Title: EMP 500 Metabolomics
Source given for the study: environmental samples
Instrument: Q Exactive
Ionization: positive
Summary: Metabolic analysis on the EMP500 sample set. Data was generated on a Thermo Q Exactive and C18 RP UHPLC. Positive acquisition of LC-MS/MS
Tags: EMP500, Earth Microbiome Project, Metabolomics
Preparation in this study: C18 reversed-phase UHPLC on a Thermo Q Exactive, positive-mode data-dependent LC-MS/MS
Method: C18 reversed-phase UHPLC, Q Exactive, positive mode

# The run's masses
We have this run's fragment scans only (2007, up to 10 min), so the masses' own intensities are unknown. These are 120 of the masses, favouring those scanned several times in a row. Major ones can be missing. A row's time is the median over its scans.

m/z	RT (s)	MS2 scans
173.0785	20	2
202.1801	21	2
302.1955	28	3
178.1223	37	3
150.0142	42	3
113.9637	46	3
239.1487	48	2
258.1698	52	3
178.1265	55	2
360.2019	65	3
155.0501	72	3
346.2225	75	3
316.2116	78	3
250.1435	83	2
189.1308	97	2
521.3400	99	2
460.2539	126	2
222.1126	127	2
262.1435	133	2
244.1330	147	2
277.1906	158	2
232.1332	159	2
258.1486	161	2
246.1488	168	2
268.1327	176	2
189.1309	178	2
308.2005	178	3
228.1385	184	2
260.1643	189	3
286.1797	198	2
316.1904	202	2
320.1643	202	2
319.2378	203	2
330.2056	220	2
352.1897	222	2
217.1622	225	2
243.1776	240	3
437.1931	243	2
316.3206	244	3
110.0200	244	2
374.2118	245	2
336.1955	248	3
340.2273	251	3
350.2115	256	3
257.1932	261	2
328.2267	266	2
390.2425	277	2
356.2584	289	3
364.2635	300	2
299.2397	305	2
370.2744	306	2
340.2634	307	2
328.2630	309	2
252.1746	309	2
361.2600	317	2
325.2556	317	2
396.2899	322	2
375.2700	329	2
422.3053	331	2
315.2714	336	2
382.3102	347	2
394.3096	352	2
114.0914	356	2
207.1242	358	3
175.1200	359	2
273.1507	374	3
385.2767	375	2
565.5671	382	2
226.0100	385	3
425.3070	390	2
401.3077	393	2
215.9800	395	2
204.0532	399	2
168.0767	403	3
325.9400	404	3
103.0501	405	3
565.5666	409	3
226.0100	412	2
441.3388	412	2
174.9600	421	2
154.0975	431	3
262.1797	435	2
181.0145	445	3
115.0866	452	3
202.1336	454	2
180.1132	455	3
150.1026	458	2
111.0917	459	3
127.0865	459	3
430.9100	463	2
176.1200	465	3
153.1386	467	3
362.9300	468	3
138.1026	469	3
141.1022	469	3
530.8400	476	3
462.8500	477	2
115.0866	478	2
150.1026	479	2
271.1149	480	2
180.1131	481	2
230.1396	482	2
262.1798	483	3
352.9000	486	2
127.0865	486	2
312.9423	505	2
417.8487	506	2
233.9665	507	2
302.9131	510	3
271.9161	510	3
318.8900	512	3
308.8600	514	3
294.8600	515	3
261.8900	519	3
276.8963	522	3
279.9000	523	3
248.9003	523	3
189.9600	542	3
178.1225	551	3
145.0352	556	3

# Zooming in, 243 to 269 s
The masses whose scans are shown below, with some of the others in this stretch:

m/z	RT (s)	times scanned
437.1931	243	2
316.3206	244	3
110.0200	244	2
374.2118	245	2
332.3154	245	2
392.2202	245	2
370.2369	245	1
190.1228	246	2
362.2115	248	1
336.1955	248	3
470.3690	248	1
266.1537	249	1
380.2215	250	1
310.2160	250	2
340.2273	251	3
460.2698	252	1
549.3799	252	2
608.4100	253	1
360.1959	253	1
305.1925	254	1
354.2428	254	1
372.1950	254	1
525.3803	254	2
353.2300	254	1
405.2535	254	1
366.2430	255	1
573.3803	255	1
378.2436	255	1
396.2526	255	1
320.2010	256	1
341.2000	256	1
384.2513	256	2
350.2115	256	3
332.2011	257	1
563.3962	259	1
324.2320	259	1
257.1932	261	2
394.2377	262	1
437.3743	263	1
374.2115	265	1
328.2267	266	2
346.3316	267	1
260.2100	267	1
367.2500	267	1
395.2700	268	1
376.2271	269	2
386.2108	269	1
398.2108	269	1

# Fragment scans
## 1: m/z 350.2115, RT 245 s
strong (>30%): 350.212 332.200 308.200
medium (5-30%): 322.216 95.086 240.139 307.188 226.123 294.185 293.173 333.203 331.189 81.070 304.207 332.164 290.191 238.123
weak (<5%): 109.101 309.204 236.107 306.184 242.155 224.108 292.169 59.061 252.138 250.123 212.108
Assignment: Composition C23H28NO2+; not identified further.
Peak formulas, by exact mass:
- 350.212: precursor
- 332.200: C23H26NO+ loss of H2O
- 322.216: C22H28NO+ loss of CO
- 308.200: C21H26NO+ loss of C2H2O
- 306.184: C21H24NO+ loss of C2H4O
- 304.207: C22H26N+ loss of CH2O2
- 294.185: C20H24NO+ loss of C3H4O
- 292.169: C20H22NO+ loss of C3H6O
- 290.191: C21H24N+ loss of C2H4O2
- 252.138: C17H18NO+ loss of C6H10O
- 250.123: C17H16NO+ loss of C6H12O
- 242.155: C16H20NO+ loss of C7H8O
- 240.139: C16H18NO+ loss of C7H10O
- 238.123: C16H16NO+ loss of C7H12O
- 236.107: C16H14NO+ loss of C7H14O
- 226.123: C15H16NO+ loss of C8H12O
- 224.108: C15H14NO+ loss of C8H14O
- 212.108: C14H14NO+ loss of C9H14O
- 109.101: C8H13+
- 95.086: C7H11+
- 81.070: C6H9+

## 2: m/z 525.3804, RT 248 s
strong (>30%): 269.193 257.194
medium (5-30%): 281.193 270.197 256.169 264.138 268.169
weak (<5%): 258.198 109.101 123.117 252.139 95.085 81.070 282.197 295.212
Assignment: Tentative composition C30H53O7+. A better scan would help confirm this. Much of the strong signal is not assigned to this ion.

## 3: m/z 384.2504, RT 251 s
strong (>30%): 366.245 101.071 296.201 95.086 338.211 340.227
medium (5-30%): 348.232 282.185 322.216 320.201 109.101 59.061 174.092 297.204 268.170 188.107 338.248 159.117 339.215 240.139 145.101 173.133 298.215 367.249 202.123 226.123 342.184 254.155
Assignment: By mass alone: 173.133 C13H17+, 159.117 C12H15+, 145.101 C11H13+, 109.101 C8H13+, 101.071 C4H9N2O+, 95.086 C7H11+, 59.061 C2H7N2+. No formula scored well. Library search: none.

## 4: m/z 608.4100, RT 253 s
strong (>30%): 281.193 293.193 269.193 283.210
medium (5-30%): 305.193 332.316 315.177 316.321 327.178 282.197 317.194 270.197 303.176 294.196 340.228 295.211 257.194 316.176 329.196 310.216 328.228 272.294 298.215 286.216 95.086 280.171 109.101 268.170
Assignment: By mass alone: 109.101 C8H13+, 95.086 C7H11+. No formula scored well. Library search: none.

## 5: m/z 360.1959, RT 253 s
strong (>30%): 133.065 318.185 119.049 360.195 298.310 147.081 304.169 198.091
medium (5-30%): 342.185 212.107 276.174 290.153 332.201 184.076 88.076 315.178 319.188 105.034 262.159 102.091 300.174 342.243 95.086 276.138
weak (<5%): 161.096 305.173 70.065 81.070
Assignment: Composition C24H26NO2+; not identified further.
Peak formulas, by exact mass:
- 360.195: precursor
- 342.185: C24H24NO+ loss of H2O
- 332.201: C23H26NO+ loss of CO
- 318.185: C22H24NO+ loss of C2H2O
- 304.169: C21H22NO+ loss of C3H4O
- 300.174: C22H22N+ loss of C2H4O2
- 290.153: C20H20NO+ loss of C4H6O
- 276.174: C20H22N+ loss of C4H4O2
- 276.138: C19H18NO+ loss of C5H8O
- 262.159: C19H20N+ loss of C5H6O2
- 212.107: C14H14NO+ loss of C10H12O
- 198.091: C13H12NO+ loss of C11H14O
- 184.076: C12H10NO+ loss of C12H16O
- 161.096: C11H13O+ loss of C13H13NO
- 147.081: C10H11O+
- 133.065: C9H9O+
- 119.049: C8H7O+
- 105.034: C7H5O+
- 102.091: C5H12NO+
- 95.086: C7H11+
- 88.076: C4H10NO+
- 81.070: C6H9+
- 70.065: C4H8N+

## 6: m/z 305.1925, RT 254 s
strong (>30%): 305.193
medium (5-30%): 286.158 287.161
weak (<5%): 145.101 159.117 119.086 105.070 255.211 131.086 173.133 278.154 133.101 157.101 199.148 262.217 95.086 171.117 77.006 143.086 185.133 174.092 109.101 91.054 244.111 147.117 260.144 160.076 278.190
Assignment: By mass alone: 173.133 C13H17+, 171.117 C13H15+, 159.117 C12H15+, 157.101 C12H13+, 147.117 C11H15+, 145.101 C11H13+, 143.086 C11H11+, 133.101 C10H13+, 131.086 C10H11+, 119.086 C9H11+, 109.101 C8H13+, 105.070 C8H9+, 95.086 C7H11+, 91.054 C7H7+. No formula scored well. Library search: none.

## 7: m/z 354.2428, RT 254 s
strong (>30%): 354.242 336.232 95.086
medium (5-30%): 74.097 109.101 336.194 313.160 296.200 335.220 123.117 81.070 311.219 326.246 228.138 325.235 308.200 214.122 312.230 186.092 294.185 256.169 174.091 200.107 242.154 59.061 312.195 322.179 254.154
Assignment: Tentative composition C23H32NO2+.
Peak formulas, by exact mass:
- 354.242: precursor
- 336.232: C23H30NO+ loss of H2O
- 308.200: C21H26NO+ loss of C2H6O
- 296.200: C20H26NO+ loss of C3H6O
- 294.185: C20H24NO+ loss of C3H8O
- 256.169: C17H22NO+ loss of C6H10O
- 254.154: C17H20NO+ loss of C6H12O
- 242.154: C16H20NO+ loss of C7H12O
- 228.138: C15H18NO+ loss of C8H14O
- 214.122: C14H16NO+ loss of C9H16O
- 200.107: C13H14NO+ loss of C10H18O
- 186.092: C12H12NO+ loss of C11H20O
- 174.091: C11H12NO+ loss of C12H20O
- 123.117: C9H15+
- 109.101: C8H13+
- 95.086: C7H11+
- 81.070: C6H9+
- 74.097: C4H12N+

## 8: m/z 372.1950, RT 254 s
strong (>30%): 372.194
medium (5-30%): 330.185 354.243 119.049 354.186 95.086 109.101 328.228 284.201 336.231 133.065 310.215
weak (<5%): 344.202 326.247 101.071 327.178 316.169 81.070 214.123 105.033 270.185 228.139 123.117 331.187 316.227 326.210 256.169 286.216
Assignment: Tentative composition C23H27NNaO2+. This ion alone may not settle the call.
Peak formulas, by exact mass:
- 372.194: precursor
- 316.169: C22H22NO+
- 284.201: C19H26NO+ loss of C4HNaO
- 270.185: C18H24NO+ loss of C5H3NaO
- 256.169: C17H22NO+ loss of C6H5NaO
- 228.139: C15H18NO+ loss of C8H9NaO
- 214.123: C14H16NO+ loss of C9H11NaO
- 133.065: C9H9O+
- 123.117: C9H15+
- 119.049: C8H7O+
- 109.101: C8H13+
- 105.033: C7H5O+
- 95.086: C7H11+
- 81.070: C6H9+

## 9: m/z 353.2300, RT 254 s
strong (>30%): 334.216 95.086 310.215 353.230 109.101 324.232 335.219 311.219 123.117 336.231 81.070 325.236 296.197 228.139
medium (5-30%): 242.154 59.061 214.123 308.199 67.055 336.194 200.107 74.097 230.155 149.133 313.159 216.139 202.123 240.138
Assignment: Tentative composition C18H34NaO5+.

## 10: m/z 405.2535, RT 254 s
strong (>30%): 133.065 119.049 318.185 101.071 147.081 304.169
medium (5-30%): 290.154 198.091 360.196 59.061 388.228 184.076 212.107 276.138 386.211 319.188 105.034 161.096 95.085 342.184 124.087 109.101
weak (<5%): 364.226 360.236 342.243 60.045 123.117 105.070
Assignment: Tentative composition C26H33N2O2+.
Peak formulas, by exact mass:
- 388.228: C26H30NO2+ loss of NH3
- 364.226: C24H30NO2+ loss of C2H3N
- 360.196: C24H26NO2+ loss of C2H7N
- 342.184: C24H24NO+
- 318.185: C22H24NO+ loss of C4H9NO
- 304.169: C21H22NO+ loss of C5H11NO
- 290.154: C20H20NO+ loss of C6H13NO
- 276.138: C19H18NO+ loss of C7H15NO
- 212.107: C14H14NO+ loss of C12H19NO
- 198.091: C13H12NO+
- 184.076: C12H10NO+
- 161.096: C11H13O+
- 147.081: C10H11O+
- 133.065: C9H9O+
- 123.117: C9H15+
- 119.049: C8H7O+
- 109.101: C8H13+
- 105.034: C7H5O+
- 101.071: C4H9N2O+
- 95.085: C7H11+
- 60.045: C2H6NO+
- 59.061: C2H7N2+

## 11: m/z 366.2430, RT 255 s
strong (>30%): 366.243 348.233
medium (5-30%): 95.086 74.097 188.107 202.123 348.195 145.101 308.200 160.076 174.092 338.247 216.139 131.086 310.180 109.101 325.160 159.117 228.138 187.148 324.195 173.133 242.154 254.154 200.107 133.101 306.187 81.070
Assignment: Tentative composition C24H32NO2+.
Peak formulas, by exact mass:
- 366.243: precursor
- 348.233: C24H30NO+ loss of H2O
- 338.247: C23H32NO+ loss of CO
- 324.195: C21H26NO2+ loss of C3H6
- 310.180: C20H24NO2+ loss of C4H8
- 308.200: C21H26NO+ loss of C3H6O
- 306.187: C21H24NO+ loss of C3H8O
- 254.154: C17H20NO+ loss of C7H12O
- 242.154: C16H20NO+ loss of C8H12O
- 228.138: C15H18NO+ loss of C9H14O
- 216.139: C14H18NO+ loss of C10H14O
- 202.123: C13H16NO+ loss of C11H16O
- 200.107: C13H14NO+ loss of C11H18O
- 188.107: C12H14NO+ loss of C12H18O
- 187.148: C14H19+ loss of C10H13NO2
- 174.092: C11H12NO+ loss of C13H20O
- 173.133: C13H17+ loss of C11H15NO2
- 160.076: C10H10NO+
- 159.117: C12H15+
- 145.101: C11H13+
- 133.101: C10H13+
- 131.086: C10H11+
- 109.101: C8H13+
- 95.086: C7H11+
- 81.070: C6H9+
- 74.097: C4H12N+

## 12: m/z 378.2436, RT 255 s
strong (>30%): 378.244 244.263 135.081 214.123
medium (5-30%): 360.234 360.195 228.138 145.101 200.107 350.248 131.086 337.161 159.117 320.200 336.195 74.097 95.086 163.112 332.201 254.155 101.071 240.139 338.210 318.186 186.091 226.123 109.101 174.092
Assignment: Tentative composition C25H32NO2+. A better scan would help confirm this.
Peak formulas, by exact mass:
- 378.244: precursor
- 360.234: C25H30NO+ loss of H2O
- 350.248: C24H32NO+ loss of CO
- 336.195: C22H26NO2+ loss of C3H6
- 332.201: C23H26NO+ loss of C2H6O
- 320.200: C22H26NO+ loss of C3H6O
- 318.186: C22H24NO+ loss of C3H8O
- 254.155: C17H20NO+ loss of C8H12O
- 240.139: C16H18NO+ loss of C9H14O
- 228.138: C15H18NO+ loss of C10H14O
- 226.123: C15H16NO+ loss of C10H16O
- 214.123: C14H16NO+ loss of C11H16O
- 200.107: C13H14NO+ loss of C12H18O
- 186.091: C12H12NO+ loss of C13H20O
- 174.092: C11H12NO+
- 163.112: C11H15O+
- 159.117: C12H15+
- 145.101: C11H13+
- 135.081: C9H11O+
- 131.086: C10H11+
- 109.101: C8H13+
- 95.086: C7H11+
- 74.097: C4H12N+

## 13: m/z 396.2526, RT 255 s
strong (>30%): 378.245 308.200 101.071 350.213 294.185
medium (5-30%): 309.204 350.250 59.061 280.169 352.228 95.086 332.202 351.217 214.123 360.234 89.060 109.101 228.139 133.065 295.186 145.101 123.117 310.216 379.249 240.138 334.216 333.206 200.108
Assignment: Tentative composition C25H34NO3+.
Peak formulas, by exact mass:
- 378.245: C25H32NO2+ loss of H2O
- 360.234: C25H30NO+ loss of 2 H2O
- 352.228: C23H30NO2+ loss of C2H4O
- 350.213: C23H28NO2+ loss of C2H6O
- 334.216: C23H28NO+ loss of C2H6O2
- 332.202: C23H26NO+
- 310.216: C21H28NO+ loss of C4H6O2
- 308.200: C21H26NO+ loss of C4H8O2
- 294.185: C20H24NO+ loss of C5H10O2
- 280.169: C19H22NO+ loss of C6H12O2
- 240.138: C16H18NO+ loss of C9H16O2
- 228.139: C15H18NO+ loss of C10H16O2
- 214.123: C14H16NO+ loss of C11H18O2
- 200.108: C13H14NO+ loss of C12H20O2
- 145.101: C11H13+
- 133.065: C9H9O+
- 123.117: C9H15+
- 109.101: C8H13+
- 95.086: C7H11+

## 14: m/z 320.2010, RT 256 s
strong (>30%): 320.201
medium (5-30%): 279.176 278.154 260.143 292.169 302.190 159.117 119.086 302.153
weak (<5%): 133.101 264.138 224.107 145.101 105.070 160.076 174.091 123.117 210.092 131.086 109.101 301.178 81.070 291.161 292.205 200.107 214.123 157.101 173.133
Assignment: Tentative composition C22H26NO+.
Peak formulas, by exact mass:
- 320.201: precursor
- 302.190: C22H24N+ loss of H2O
- 292.205: C21H26N+ loss of CO
- 292.169: C20H22NO+ loss of C2H4
- 291.161: C20H21NO+•
- 279.176: C20H23O+ loss of C2H3N
- 278.154: C19H20NO+ loss of C3H6
- 264.138: C18H18NO+ loss of C4H8
- 260.143: C19H18N+ loss of C3H8O
- 224.107: C15H14NO+ loss of C7H12
- 214.123: C14H16NO+ loss of C8H10
- 210.092: C14H12NO+ loss of C8H14
- 200.107: C13H14NO+ loss of C9H12
- 174.091: C11H12NO+ loss of C11H14
- 173.133: C13H17+ loss of C9H9NO
- 160.076: C10H10NO+ loss of C12H16
- 159.117: C12H15+ loss of C10H11NO
- 157.101: C12H13+ loss of C10H13NO
- 145.101: C11H13+ loss of C11H13NO
- 133.101: C10H13+ loss of C12H13NO
- 131.086: C10H11+ loss of C12H15NO
- 123.117: C9H15+ loss of C13H11NO
- 119.086: C9H11+
- 109.101: C8H13+
- 105.070: C8H9+
- 81.070: C6H9+

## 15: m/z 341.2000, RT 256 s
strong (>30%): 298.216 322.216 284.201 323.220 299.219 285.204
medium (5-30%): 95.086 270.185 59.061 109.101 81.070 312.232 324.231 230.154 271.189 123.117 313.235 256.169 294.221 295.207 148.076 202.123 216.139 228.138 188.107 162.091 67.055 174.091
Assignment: By mass alone: 123.117 C9H15+, 109.101 C8H13+, 95.086 C7H11+, 81.070 C6H9+, 67.055 C5H7+, 59.061 C2H7N2+. No formula scored well. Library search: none.

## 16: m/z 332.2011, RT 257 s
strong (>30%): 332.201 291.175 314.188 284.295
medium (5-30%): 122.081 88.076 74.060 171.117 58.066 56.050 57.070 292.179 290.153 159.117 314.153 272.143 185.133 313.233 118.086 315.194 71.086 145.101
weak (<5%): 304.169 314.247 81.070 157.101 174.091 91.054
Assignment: Tentative composition C23H26NO+.
Peak formulas, by exact mass:
- 332.201: precursor
- 304.169: C21H22NO+ loss of C2H4
- 291.175: C21H23O+ loss of C2H3N
- 290.153: C20H20NO+ loss of C3H6
- 272.143: C20H18N+ loss of C3H8O
- 185.133: C14H17+ loss of C9H9NO
- 174.091: C11H12NO+ loss of C12H14
- 171.117: C13H15+ loss of C10H11NO
- 159.117: C12H15+ loss of C11H11NO
- 157.101: C12H13+ loss of C11H13NO
- 145.101: C11H13+ loss of C12H13NO
- 91.054: C7H7+
- 88.076: C4H10NO+
- 81.070: C6H9+
- 74.060: C3H8NO+
- 71.086: C5H11+
- 58.066: C3H8N+
- 57.070: C4H9+
- 56.050: C3H6N+

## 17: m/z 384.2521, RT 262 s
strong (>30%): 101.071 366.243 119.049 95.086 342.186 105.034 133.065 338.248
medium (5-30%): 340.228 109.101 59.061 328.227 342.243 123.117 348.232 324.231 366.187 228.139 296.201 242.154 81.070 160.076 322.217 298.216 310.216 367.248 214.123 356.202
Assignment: Tentative composition C24H34NO3+. The call may need more than this one scan.
Ranked candidates for C24H33NO3 [M+H]+:
- guineensine, CC(C)CNC(=O)C=CC=CCCCCCCC=Cc1ccc2c(c1)OCO2 (0.31)
- CCCCNC(=O)C=CC=CCCCCCCC=Cc1ccc2c(c1)OCO2 (in silico) (0.03)
- CCC(C)NC(=O)C=CC=CCCCCCCC=Cc1ccc2c(c1)OCO2 (0.03)
- none of these (0.63)
Peak formulas, by exact mass:
- 366.243: C24H32NO2+ loss of H2O
- 348.232: C24H30NO+ loss of 2 H2O
- 342.243: C22H32NO2+ loss of C2H2O
- 340.228: C22H30NO2+ loss of C2H4O
- 338.248: C23H32NO+ loss of CH2O2
- 328.227: C21H30NO2+ loss of C3H4O
- 324.231: C22H30NO+ loss of C2H4O2
- 322.217: C22H28NO+ loss of C2H6O2
- 310.216: C21H28NO+ loss of C3H6O2
- 298.216: C20H28NO+ loss of C4H6O2
- 296.201: C20H26NO+ loss of C4H8O2
- 242.154: C16H20NO+ loss of C8H14O2
- 228.139: C15H18NO+ loss of C9H16O2
- 214.123: C14H16NO+ loss of C10H18O2
- 160.076: C10H10NO+
- 133.065: C9H9O+
- 123.117: C9H15+
- 119.049: C8H7O+
- 109.101: C8H13+
- 105.034: C7H5O+
- 95.086: C7H11+
- 81.070: C6H9+

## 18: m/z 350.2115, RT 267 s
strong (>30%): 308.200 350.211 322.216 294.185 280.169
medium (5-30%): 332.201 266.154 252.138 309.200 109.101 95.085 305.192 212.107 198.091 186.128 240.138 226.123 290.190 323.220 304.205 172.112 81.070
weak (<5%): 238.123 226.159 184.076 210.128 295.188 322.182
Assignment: Composition C23H28NO2+; not identified further.
Peak formulas, by exact mass:
- 350.211: precursor
- 332.201: C23H26NO+ loss of H2O
- 322.216: C22H28NO+ loss of CO
- 308.200: C21H26NO+ loss of C2H2O
- 304.205: C22H26N+ loss of CH2O2
- 294.185: C20H24NO+ loss of C3H4O
- 290.190: C21H24N+ loss of C2H4O2
- 280.169: C19H22NO+ loss of C4H6O
- 266.154: C18H20NO+ loss of C5H8O
- 252.138: C17H18NO+ loss of C6H10O
- 240.138: C16H18NO+ loss of C7H10O
- 238.123: C16H16NO+ loss of C7H12O
- 226.159: C16H20N+ loss of C7H8O2
- 226.123: C15H16NO+ loss of C8H12O
- 212.107: C14H14NO+ loss of C9H14O
- 210.128: C15H16N+ loss of C8H12O2
- 198.091: C13H12NO+ loss of C10H16O
- 186.128: C13H16N+ loss of C10H12O2
- 184.076: C12H10NO+ loss of C11H18O
- 172.112: C12H14N+ loss of C11H14O2
- 109.101: C8H13+
- 95.085: C7H11+
- 81.070: C6H9+

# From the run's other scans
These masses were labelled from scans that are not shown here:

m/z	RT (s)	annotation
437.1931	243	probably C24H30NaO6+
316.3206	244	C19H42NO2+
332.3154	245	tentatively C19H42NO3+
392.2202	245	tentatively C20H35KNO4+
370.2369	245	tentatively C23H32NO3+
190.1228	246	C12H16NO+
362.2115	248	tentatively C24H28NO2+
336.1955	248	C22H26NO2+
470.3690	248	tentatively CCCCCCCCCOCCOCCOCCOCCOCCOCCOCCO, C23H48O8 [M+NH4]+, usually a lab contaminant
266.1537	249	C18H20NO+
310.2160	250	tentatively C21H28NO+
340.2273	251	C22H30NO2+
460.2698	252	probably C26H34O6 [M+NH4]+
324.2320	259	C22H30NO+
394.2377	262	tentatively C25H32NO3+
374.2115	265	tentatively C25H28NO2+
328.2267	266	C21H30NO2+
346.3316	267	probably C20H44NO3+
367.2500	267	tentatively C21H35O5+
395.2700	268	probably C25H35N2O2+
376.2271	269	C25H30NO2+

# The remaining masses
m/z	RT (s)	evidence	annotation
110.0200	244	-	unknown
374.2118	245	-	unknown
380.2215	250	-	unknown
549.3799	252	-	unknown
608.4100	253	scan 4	unknown
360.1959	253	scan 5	C24H26NO2+
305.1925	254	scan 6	unknown
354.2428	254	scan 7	tentatively C23H32NO2+
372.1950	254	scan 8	tentatively C23H27NNaO2+
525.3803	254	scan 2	tentatively C30H53O7+ (the spectrum may be mixed)
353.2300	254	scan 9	tentatively C18H34NaO5+
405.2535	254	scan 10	tentatively C26H33N2O2+
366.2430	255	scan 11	tentatively C24H32NO2+
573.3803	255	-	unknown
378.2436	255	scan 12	tentatively C25H32NO2+
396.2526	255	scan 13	tentatively C25H34NO3+
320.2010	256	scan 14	tentatively C22H26NO+
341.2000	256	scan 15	unknown
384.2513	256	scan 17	tentatively C24H34NO3+
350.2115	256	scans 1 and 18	C23H28NO2+
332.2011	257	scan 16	tentatively C23H26NO+
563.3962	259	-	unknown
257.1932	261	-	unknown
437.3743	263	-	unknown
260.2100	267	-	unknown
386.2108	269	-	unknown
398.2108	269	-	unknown